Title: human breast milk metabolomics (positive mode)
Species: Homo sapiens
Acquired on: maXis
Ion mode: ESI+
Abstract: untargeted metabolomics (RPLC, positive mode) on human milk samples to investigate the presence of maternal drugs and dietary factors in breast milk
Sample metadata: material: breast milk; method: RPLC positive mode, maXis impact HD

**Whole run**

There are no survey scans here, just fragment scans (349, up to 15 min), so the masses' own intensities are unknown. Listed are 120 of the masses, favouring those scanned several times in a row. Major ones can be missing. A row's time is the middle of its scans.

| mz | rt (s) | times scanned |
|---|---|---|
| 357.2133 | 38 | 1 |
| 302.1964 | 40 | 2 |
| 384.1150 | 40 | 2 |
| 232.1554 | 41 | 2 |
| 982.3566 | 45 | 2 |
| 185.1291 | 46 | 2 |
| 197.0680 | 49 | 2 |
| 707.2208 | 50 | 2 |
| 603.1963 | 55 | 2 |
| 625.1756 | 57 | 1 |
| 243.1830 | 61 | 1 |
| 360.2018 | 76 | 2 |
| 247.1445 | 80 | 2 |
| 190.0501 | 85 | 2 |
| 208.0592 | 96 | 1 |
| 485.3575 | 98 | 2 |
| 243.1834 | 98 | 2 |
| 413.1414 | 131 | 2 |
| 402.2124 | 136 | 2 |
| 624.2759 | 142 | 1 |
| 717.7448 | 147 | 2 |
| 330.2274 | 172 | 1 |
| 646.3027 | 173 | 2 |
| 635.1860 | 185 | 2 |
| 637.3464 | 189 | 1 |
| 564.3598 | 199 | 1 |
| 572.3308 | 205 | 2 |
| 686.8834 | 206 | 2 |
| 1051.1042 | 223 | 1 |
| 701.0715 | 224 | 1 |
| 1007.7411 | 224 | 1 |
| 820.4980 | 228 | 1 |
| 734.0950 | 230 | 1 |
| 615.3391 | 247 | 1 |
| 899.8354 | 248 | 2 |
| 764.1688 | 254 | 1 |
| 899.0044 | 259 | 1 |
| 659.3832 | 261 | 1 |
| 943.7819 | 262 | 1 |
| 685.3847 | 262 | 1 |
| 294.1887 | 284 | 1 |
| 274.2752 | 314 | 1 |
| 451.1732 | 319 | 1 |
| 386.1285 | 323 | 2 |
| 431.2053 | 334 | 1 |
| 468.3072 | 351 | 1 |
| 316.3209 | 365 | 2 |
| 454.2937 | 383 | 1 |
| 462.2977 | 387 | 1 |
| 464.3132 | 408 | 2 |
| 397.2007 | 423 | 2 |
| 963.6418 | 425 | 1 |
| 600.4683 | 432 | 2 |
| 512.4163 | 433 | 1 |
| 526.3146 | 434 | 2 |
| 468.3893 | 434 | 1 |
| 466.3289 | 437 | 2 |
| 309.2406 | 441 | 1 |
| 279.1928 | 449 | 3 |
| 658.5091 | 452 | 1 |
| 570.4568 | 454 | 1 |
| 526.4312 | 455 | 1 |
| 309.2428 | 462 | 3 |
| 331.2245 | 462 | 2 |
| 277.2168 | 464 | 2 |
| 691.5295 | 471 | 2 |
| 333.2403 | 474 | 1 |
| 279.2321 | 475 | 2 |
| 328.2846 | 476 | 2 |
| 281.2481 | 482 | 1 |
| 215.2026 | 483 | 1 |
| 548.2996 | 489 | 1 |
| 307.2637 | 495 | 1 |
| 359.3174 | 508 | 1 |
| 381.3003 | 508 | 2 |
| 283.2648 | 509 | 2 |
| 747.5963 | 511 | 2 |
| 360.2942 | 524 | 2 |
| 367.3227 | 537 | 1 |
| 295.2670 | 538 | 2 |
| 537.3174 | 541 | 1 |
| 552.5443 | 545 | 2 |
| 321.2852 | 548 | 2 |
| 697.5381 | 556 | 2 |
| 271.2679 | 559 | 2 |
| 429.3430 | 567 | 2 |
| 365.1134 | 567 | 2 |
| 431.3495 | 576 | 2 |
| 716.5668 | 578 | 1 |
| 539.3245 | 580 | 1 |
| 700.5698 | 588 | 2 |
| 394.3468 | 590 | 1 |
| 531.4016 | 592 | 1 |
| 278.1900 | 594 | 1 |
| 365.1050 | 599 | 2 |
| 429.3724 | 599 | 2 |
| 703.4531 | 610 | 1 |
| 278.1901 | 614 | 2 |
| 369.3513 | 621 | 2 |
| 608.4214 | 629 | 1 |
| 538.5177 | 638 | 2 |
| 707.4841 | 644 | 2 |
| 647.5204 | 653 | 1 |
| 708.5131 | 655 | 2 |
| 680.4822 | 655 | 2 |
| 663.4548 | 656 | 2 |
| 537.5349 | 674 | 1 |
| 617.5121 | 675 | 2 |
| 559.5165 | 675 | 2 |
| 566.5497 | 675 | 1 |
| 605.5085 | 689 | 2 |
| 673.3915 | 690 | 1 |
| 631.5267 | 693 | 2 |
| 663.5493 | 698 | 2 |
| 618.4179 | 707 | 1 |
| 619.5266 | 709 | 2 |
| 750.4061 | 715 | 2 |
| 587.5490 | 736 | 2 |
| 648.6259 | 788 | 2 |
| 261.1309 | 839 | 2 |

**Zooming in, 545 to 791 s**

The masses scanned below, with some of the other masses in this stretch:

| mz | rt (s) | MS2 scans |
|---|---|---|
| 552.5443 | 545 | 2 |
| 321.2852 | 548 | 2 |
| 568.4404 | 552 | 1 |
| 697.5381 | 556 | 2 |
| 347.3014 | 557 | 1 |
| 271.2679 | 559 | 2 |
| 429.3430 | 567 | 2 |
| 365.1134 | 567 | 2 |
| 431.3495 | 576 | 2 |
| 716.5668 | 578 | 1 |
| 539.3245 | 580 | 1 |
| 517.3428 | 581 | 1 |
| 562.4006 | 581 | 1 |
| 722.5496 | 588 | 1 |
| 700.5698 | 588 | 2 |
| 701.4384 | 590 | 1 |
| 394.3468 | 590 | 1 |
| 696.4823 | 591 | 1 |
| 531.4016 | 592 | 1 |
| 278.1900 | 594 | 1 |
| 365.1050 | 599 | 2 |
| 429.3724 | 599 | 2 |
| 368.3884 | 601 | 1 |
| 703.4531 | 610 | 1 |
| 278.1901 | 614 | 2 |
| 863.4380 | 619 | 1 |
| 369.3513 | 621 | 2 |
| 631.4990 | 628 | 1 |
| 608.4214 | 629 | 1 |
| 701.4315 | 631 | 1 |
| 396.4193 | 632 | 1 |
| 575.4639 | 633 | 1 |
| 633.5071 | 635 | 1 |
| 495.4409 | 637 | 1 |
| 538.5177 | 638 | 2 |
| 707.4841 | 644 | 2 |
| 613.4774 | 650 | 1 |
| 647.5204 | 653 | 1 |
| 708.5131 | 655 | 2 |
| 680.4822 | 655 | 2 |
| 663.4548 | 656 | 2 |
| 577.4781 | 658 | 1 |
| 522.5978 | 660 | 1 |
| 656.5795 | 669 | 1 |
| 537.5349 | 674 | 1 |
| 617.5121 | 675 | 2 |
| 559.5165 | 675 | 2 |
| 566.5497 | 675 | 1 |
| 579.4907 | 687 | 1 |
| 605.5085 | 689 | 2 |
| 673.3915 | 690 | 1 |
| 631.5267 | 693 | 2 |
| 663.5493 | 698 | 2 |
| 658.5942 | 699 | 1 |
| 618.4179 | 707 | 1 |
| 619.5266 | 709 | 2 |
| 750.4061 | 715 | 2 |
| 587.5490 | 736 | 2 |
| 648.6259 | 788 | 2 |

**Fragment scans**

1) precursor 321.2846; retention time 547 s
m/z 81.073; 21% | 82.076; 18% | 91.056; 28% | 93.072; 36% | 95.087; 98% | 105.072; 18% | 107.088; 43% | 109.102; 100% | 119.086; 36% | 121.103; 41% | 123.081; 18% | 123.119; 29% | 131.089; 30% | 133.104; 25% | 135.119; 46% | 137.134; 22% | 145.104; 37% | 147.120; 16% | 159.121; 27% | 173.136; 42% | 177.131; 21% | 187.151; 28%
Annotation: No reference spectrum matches. Formula: undetermined. Small ions: 119.086 C9H11+, 109.102 C8H13+, 95.087 C7H11+.

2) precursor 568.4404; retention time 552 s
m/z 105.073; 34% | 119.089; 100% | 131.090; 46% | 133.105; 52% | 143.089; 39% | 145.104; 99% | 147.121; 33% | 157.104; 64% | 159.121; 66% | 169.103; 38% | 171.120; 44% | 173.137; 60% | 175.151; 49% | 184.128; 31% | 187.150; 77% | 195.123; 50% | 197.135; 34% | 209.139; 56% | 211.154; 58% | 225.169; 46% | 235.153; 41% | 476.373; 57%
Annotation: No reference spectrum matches. Tentative formulas, best first: C33H62NO4S+ 0.09.

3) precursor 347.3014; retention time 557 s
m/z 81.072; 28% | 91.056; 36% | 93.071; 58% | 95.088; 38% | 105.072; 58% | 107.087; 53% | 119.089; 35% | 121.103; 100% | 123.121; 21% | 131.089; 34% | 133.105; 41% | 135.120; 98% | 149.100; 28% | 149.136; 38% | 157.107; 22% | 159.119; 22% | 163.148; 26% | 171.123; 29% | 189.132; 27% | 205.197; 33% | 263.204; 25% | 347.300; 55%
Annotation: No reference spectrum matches. Formula: undetermined. Small ions: 121.103 C9H13+, 107.087 C8H11+, 93.071 C7H9+.

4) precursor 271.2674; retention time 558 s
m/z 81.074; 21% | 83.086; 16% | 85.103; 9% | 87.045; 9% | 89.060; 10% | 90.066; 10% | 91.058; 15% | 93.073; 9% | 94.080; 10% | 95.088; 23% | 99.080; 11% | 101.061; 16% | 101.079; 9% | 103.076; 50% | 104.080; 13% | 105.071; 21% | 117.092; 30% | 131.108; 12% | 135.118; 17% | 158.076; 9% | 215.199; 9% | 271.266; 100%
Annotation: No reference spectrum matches. Formula: undetermined. Small ions: 131.108 C7H15O2+.

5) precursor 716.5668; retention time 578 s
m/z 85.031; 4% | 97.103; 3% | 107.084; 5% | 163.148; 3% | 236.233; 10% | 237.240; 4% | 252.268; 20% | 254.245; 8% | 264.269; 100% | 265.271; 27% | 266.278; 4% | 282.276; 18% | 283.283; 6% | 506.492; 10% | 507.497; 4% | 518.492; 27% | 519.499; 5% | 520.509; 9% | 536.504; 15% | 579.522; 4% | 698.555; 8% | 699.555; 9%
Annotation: [M+H]+ of C40H77NO9. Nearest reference: HexCer 34:1;O3; the fit is partial. Only the total of carbons and double bonds is known. Class: hexosylceramide.

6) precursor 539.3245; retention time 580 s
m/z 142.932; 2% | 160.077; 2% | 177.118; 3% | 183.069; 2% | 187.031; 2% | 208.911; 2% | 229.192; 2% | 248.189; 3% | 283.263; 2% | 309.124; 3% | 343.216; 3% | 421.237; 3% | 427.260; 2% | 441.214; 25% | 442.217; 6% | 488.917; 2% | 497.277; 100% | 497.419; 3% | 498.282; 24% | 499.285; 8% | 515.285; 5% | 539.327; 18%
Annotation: Ion C31H49NaO4P+, likely [M+Na]+ of C31H49O4P; structure open. (p = 0.88) Likely class: Organic phosphoric acids and derivatives. Another ion of the same compound would help confirm this.

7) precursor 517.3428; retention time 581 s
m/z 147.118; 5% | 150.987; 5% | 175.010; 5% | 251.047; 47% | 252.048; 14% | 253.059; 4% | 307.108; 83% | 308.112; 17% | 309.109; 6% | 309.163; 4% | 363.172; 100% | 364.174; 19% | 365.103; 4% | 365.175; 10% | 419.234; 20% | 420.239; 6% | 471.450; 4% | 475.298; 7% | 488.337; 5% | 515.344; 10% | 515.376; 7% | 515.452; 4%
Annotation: Comes out with scan 6, and together they fit one molecule, C31H49O4P, as [M+Na]+ there and [M+H]+ here. So this ion is probably C31H50O4P+.
Possible structures for C31H49O4P [M+H]+ (probability): CC(C)OP(=O)(Oc1ccc(C(C)(C)C)cc1C(C)(C)C)Oc1ccc(C(C)(C)C)cc1C(C)(C)C (in silico) 0.14 | CCCOP(=O)(Oc1ccc(C(C)(C)C)cc1C(C)(C)C)Oc1ccc(C(C)(C)C)cc1C(C)(C)C (in silico) 0.06 | not listed 0.80

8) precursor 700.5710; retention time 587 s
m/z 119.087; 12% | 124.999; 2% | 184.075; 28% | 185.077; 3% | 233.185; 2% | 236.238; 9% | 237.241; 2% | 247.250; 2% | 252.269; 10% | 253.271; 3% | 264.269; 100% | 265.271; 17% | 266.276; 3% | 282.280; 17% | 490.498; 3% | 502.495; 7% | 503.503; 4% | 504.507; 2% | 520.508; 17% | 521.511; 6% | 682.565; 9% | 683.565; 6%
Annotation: Level 3: HexCer 18:1;O2/16:0 | C40H77NO8 | [M+H]+. Double-bond positions are not determined.

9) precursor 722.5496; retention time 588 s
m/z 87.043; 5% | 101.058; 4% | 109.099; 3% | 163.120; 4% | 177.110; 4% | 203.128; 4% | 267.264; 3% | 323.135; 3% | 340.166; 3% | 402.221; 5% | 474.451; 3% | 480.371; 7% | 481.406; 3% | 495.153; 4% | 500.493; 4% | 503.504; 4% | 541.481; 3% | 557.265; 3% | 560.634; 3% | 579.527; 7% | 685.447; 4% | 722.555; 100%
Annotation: Appears at about the same time as scan 8, and together they fit one molecule, C40H77NO8, as [M+H]+ there and [M+Na]+ here. A weak lead: HexCer 34:1;O2, C40H77NO8, [M+Na]+. Another ion of the same compound would help confirm this. (p = 0.68)

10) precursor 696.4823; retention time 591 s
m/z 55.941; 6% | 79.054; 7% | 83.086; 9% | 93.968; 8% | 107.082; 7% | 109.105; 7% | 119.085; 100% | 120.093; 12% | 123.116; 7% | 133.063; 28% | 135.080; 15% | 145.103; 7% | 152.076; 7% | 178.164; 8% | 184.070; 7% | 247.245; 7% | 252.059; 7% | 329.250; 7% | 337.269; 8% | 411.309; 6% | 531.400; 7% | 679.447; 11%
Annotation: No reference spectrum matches. Formula: undetermined. Small ions: 83.086 C6H11+.

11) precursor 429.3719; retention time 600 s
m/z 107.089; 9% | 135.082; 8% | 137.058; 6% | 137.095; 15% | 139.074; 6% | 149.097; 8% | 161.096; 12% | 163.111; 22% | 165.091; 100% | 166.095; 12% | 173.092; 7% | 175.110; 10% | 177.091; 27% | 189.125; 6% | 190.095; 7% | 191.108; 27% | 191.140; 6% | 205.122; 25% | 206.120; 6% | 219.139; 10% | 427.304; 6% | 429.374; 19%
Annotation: The ion is C29H49O2+. (p = 0.96) Likely class: Prenol lipids.

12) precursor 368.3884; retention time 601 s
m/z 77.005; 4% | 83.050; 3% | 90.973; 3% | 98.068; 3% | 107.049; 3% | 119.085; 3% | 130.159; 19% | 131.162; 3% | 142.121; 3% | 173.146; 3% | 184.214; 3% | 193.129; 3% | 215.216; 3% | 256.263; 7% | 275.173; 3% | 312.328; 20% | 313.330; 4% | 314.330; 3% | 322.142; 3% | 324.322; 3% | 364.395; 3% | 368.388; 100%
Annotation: Tentative composition C24H50NO+.

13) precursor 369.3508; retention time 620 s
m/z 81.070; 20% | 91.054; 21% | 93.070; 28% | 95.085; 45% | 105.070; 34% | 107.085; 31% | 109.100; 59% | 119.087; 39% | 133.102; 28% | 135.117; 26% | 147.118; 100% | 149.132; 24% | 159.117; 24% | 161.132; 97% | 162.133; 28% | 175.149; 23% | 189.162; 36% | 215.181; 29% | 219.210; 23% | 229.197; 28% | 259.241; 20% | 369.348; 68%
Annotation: The ion is C27H45+. (p = 1.00) Likely class: Steroids and steroid derivatives.

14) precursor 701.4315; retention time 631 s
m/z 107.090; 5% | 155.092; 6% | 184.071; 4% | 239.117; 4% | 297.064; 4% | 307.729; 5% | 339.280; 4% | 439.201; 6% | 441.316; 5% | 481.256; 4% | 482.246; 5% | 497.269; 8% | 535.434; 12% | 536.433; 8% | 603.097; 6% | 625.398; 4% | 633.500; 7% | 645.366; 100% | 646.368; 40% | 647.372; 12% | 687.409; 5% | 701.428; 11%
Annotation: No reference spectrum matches. Tentative formulas, best first: C42H55F2N4O3+ 0.26. Losses from the precursor: C4H8 to 645.366.

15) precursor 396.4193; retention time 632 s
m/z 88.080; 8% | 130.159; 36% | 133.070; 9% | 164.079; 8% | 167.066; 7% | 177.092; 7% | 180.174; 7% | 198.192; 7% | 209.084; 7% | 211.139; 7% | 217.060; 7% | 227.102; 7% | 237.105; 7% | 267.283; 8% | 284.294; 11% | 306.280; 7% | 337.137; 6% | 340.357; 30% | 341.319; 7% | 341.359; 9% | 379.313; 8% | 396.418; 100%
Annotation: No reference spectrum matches. Tentative formulas, best first: C26H54NO+ 0.23. Losses from the precursor: C4H8 to 340.357. Small ions: 130.159 C8H20N+.

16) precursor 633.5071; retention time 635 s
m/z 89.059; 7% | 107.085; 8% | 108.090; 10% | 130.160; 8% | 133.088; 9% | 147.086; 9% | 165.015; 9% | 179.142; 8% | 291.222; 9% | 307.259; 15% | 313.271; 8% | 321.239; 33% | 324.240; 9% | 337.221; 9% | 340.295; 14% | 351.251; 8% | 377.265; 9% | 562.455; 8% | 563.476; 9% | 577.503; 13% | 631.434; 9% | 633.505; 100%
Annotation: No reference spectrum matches. Tentative formulas, best first: C34H69N2O8+ 0.14. Small ions: 130.160 C8H20N+, 89.059 C4H9O2+.

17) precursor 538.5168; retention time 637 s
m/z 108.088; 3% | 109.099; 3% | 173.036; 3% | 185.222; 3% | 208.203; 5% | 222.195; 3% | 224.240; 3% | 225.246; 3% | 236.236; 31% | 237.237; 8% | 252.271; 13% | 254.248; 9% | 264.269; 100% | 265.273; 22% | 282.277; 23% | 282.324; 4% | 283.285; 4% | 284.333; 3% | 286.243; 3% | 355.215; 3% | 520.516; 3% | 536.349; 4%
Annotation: Ion C34H68NO3+, likely [M+H]+ of C34H67NO3; structure open. (p = 0.95) Likely class: Sphingolipids.

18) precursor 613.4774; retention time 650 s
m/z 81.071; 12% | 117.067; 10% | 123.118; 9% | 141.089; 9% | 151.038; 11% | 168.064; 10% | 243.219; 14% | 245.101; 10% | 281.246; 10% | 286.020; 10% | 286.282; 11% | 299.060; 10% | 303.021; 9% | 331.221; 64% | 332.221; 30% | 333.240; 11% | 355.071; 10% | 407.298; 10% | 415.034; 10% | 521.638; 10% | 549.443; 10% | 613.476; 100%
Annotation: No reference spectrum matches. Formula: undetermined. Small ions: 123.118 C9H15+, 81.071 C6H9+.

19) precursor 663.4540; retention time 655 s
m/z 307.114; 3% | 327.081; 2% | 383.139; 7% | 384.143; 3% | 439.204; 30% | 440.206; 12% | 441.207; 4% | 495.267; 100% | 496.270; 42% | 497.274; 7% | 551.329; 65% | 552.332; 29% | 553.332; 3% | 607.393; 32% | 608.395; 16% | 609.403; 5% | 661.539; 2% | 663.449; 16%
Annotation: [M+H]+, C42H63O4P, CC(C)(C)c1ccc(OP(=O)(Oc2ccc(C(C)(C)C)cc2C(C)(C)C)Oc2ccc(C(C)(C)C)cc2C(C)(C)C)c(C(C)(C)C)c1, Tris(2,4-di-tert-butylphenyl)phosphate [level 2]. Belongs to Organic acids and derivatives > Organic phosphoric acids and derivatives.

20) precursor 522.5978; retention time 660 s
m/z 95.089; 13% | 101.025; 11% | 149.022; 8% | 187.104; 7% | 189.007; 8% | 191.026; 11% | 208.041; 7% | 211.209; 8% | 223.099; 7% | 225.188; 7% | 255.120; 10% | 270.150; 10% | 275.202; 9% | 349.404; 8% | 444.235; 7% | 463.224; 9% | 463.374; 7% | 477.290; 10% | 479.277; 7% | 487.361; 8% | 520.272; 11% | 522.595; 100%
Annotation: Tentative composition C36H76N+.

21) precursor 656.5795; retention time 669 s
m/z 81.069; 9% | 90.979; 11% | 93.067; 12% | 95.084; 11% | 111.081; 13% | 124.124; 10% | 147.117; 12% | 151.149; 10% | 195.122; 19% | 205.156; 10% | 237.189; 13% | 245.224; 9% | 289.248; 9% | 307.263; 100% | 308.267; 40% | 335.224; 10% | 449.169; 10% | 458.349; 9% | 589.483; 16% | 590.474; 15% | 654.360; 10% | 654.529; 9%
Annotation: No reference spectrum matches. Formula: undetermined. Small ions: 151.149 C11H19+.

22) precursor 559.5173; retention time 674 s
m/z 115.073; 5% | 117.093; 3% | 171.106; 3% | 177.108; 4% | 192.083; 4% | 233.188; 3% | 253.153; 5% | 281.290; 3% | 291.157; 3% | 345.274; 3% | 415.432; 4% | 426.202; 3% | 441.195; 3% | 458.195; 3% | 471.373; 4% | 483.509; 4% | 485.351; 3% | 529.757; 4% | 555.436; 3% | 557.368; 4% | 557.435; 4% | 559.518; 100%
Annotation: The ion is C34H68N2NaO2+. Another ion of the same compound would help confirm this.

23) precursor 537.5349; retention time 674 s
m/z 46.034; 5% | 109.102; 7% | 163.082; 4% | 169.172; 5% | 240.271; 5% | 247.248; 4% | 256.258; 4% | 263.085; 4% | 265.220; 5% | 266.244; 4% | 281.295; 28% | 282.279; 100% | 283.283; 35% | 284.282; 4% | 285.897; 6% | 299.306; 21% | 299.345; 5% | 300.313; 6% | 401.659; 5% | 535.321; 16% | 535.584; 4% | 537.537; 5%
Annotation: Tentatively N-[2-(hexadecanoylamino)ethyl]hexadecanamide, CCCCCCCCCCCCCCCC(=O)NCCNC(=O)CCCCCCCCCCCCCCC or a related isomer (C34H68N2O2, [M+H]+). (p = 0.61) Likely class: Fatty Acyls.

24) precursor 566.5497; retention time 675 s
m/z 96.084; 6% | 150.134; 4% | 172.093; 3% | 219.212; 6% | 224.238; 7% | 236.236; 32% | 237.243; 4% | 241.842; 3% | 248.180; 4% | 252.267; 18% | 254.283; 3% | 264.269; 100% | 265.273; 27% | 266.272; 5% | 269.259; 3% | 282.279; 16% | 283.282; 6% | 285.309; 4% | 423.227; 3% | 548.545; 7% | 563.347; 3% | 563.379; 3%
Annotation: ceramide; Cer 36:1;O2; C36H71NO3; [M+H]+.

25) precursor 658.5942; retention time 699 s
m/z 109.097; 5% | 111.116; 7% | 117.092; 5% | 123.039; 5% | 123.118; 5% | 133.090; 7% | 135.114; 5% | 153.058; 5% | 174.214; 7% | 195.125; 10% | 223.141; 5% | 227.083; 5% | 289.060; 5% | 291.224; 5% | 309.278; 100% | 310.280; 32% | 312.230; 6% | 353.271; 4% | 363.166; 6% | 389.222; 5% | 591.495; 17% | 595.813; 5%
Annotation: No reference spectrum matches. Formula: undetermined. Small ions: 123.118 C9H15+, 117.092 C6H13O2+, 111.116 C8H15+.

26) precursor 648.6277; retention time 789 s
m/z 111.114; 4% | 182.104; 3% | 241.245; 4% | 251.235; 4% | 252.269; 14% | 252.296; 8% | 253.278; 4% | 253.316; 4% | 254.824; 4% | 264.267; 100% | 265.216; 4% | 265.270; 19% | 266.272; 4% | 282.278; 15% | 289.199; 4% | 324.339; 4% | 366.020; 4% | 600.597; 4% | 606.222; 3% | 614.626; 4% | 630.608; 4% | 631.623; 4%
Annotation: ceramide; Cer 18:1;O2/24:1; C42H81NO3; [M+H]+. Double-bond positions are not determined.

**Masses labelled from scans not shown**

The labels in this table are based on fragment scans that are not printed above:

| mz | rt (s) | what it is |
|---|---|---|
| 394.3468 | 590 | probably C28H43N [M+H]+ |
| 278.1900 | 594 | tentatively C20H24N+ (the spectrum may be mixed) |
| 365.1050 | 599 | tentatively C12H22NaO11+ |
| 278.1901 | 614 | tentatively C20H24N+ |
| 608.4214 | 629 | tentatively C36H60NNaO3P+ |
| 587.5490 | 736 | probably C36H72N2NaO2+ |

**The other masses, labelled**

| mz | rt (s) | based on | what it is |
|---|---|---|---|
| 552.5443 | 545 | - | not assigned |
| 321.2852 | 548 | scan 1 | not assigned |
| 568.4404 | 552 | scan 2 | not assigned |
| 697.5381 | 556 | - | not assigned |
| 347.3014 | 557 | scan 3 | not assigned |
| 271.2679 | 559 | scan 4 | not assigned |
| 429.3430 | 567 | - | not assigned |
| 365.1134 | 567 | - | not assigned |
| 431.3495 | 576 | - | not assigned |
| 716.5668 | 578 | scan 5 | tentatively HexCer 34:1;O3 or an isomer, C40H77NO9 [M+H]+ |
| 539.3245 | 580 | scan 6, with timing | probably [M+Na]+ of the molecule that gives 517.3428 (C31H49O4P) |
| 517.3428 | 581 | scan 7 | probably C31H49O4P [M+H]+ |
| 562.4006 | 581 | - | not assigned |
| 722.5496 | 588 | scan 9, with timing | probably [M+Na]+ of the molecule that gives 700.5698 (HexCer 18:1;O2/16:0) |
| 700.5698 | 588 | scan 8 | HexCer 18:1;O2/16:0, C40H77NO8 [M+H]+ |
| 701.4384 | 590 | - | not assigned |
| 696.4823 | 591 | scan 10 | not assigned |
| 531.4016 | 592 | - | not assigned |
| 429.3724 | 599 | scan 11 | C29H49O2+ |
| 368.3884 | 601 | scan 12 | tentatively C24H50NO+ |
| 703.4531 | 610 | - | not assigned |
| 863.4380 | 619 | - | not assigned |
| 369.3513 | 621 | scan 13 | C27H45+ |
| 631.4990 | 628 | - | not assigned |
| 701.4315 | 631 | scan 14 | not assigned |
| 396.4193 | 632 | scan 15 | not assigned |
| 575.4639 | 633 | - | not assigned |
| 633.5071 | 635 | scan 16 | not assigned |
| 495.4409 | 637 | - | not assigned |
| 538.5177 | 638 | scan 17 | probably C34H67NO3 [M+H]+ |
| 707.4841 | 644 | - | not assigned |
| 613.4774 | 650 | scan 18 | not assigned |
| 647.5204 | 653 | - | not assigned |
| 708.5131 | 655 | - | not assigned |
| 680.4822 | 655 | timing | probably [M+NH4]+ of the molecule that gives 663.4548 (putatively Tris(2,4-di-tert-butylphenyl)phosphate), usually a lab contaminant |
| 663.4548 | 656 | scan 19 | putatively Tris(2,4-di-tert-butylphenyl)phosphate, C42H63O4P [M+H]+, usually a lab contaminant |
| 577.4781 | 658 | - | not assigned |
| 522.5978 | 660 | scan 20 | tentatively C36H76N+ |
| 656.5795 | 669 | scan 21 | not assigned |
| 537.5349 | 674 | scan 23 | tentatively N-[2-(hexadecanoylamino)ethyl]hexadecanamide or an isomer, C34H68N2O2 [M+H]+, usually a lab contaminant |
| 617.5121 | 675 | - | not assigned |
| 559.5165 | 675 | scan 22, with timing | probably [M+Na]+ of the molecule that gives 537.5349 (tentatively N-[2-(hexadecanoylamino)ethyl]hexadecanamide or an isomer), usually a lab contaminant |
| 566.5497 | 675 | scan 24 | Cer 36:1;O2, C36H71NO3 [M+H]+ |
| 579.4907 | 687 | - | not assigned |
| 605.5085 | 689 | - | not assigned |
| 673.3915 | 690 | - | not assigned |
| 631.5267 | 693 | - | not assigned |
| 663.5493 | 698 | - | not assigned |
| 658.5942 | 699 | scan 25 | not assigned |
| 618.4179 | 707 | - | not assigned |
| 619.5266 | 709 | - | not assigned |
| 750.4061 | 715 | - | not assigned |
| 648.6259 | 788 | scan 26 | Cer 18:1;O2/24:1, C42H81NO3 [M+H]+ |

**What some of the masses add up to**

- At 581 s, 2 masses probably come from one molecule, C31H49O4P: 517.3428 [M+H]+ and 539.3245 [M+Na]+.
- At 588 s, 2 masses probably come from one molecule, HexCer 18:1;O2/16:0 (C40H77NO8): 700.5698 [M+H]+ and 722.5496 [M+Na]+.
- At 656 s, 2 masses probably come from one molecule, putatively Tris(2,4-di-tert-butylphenyl)phosphate (C42H63O4P), usually a lab contaminant: 663.4548 [M+H]+ and 680.4822 [M+NH4]+.
- At 674 s, 2 masses probably come from one molecule, tentatively N-[2-(hexadecanoylamino)ethyl]hexadecanamide or an isomer (C34H68N2O2), usually a lab contaminant: 537.5349 [M+H]+ and 559.5165 [M+Na]+.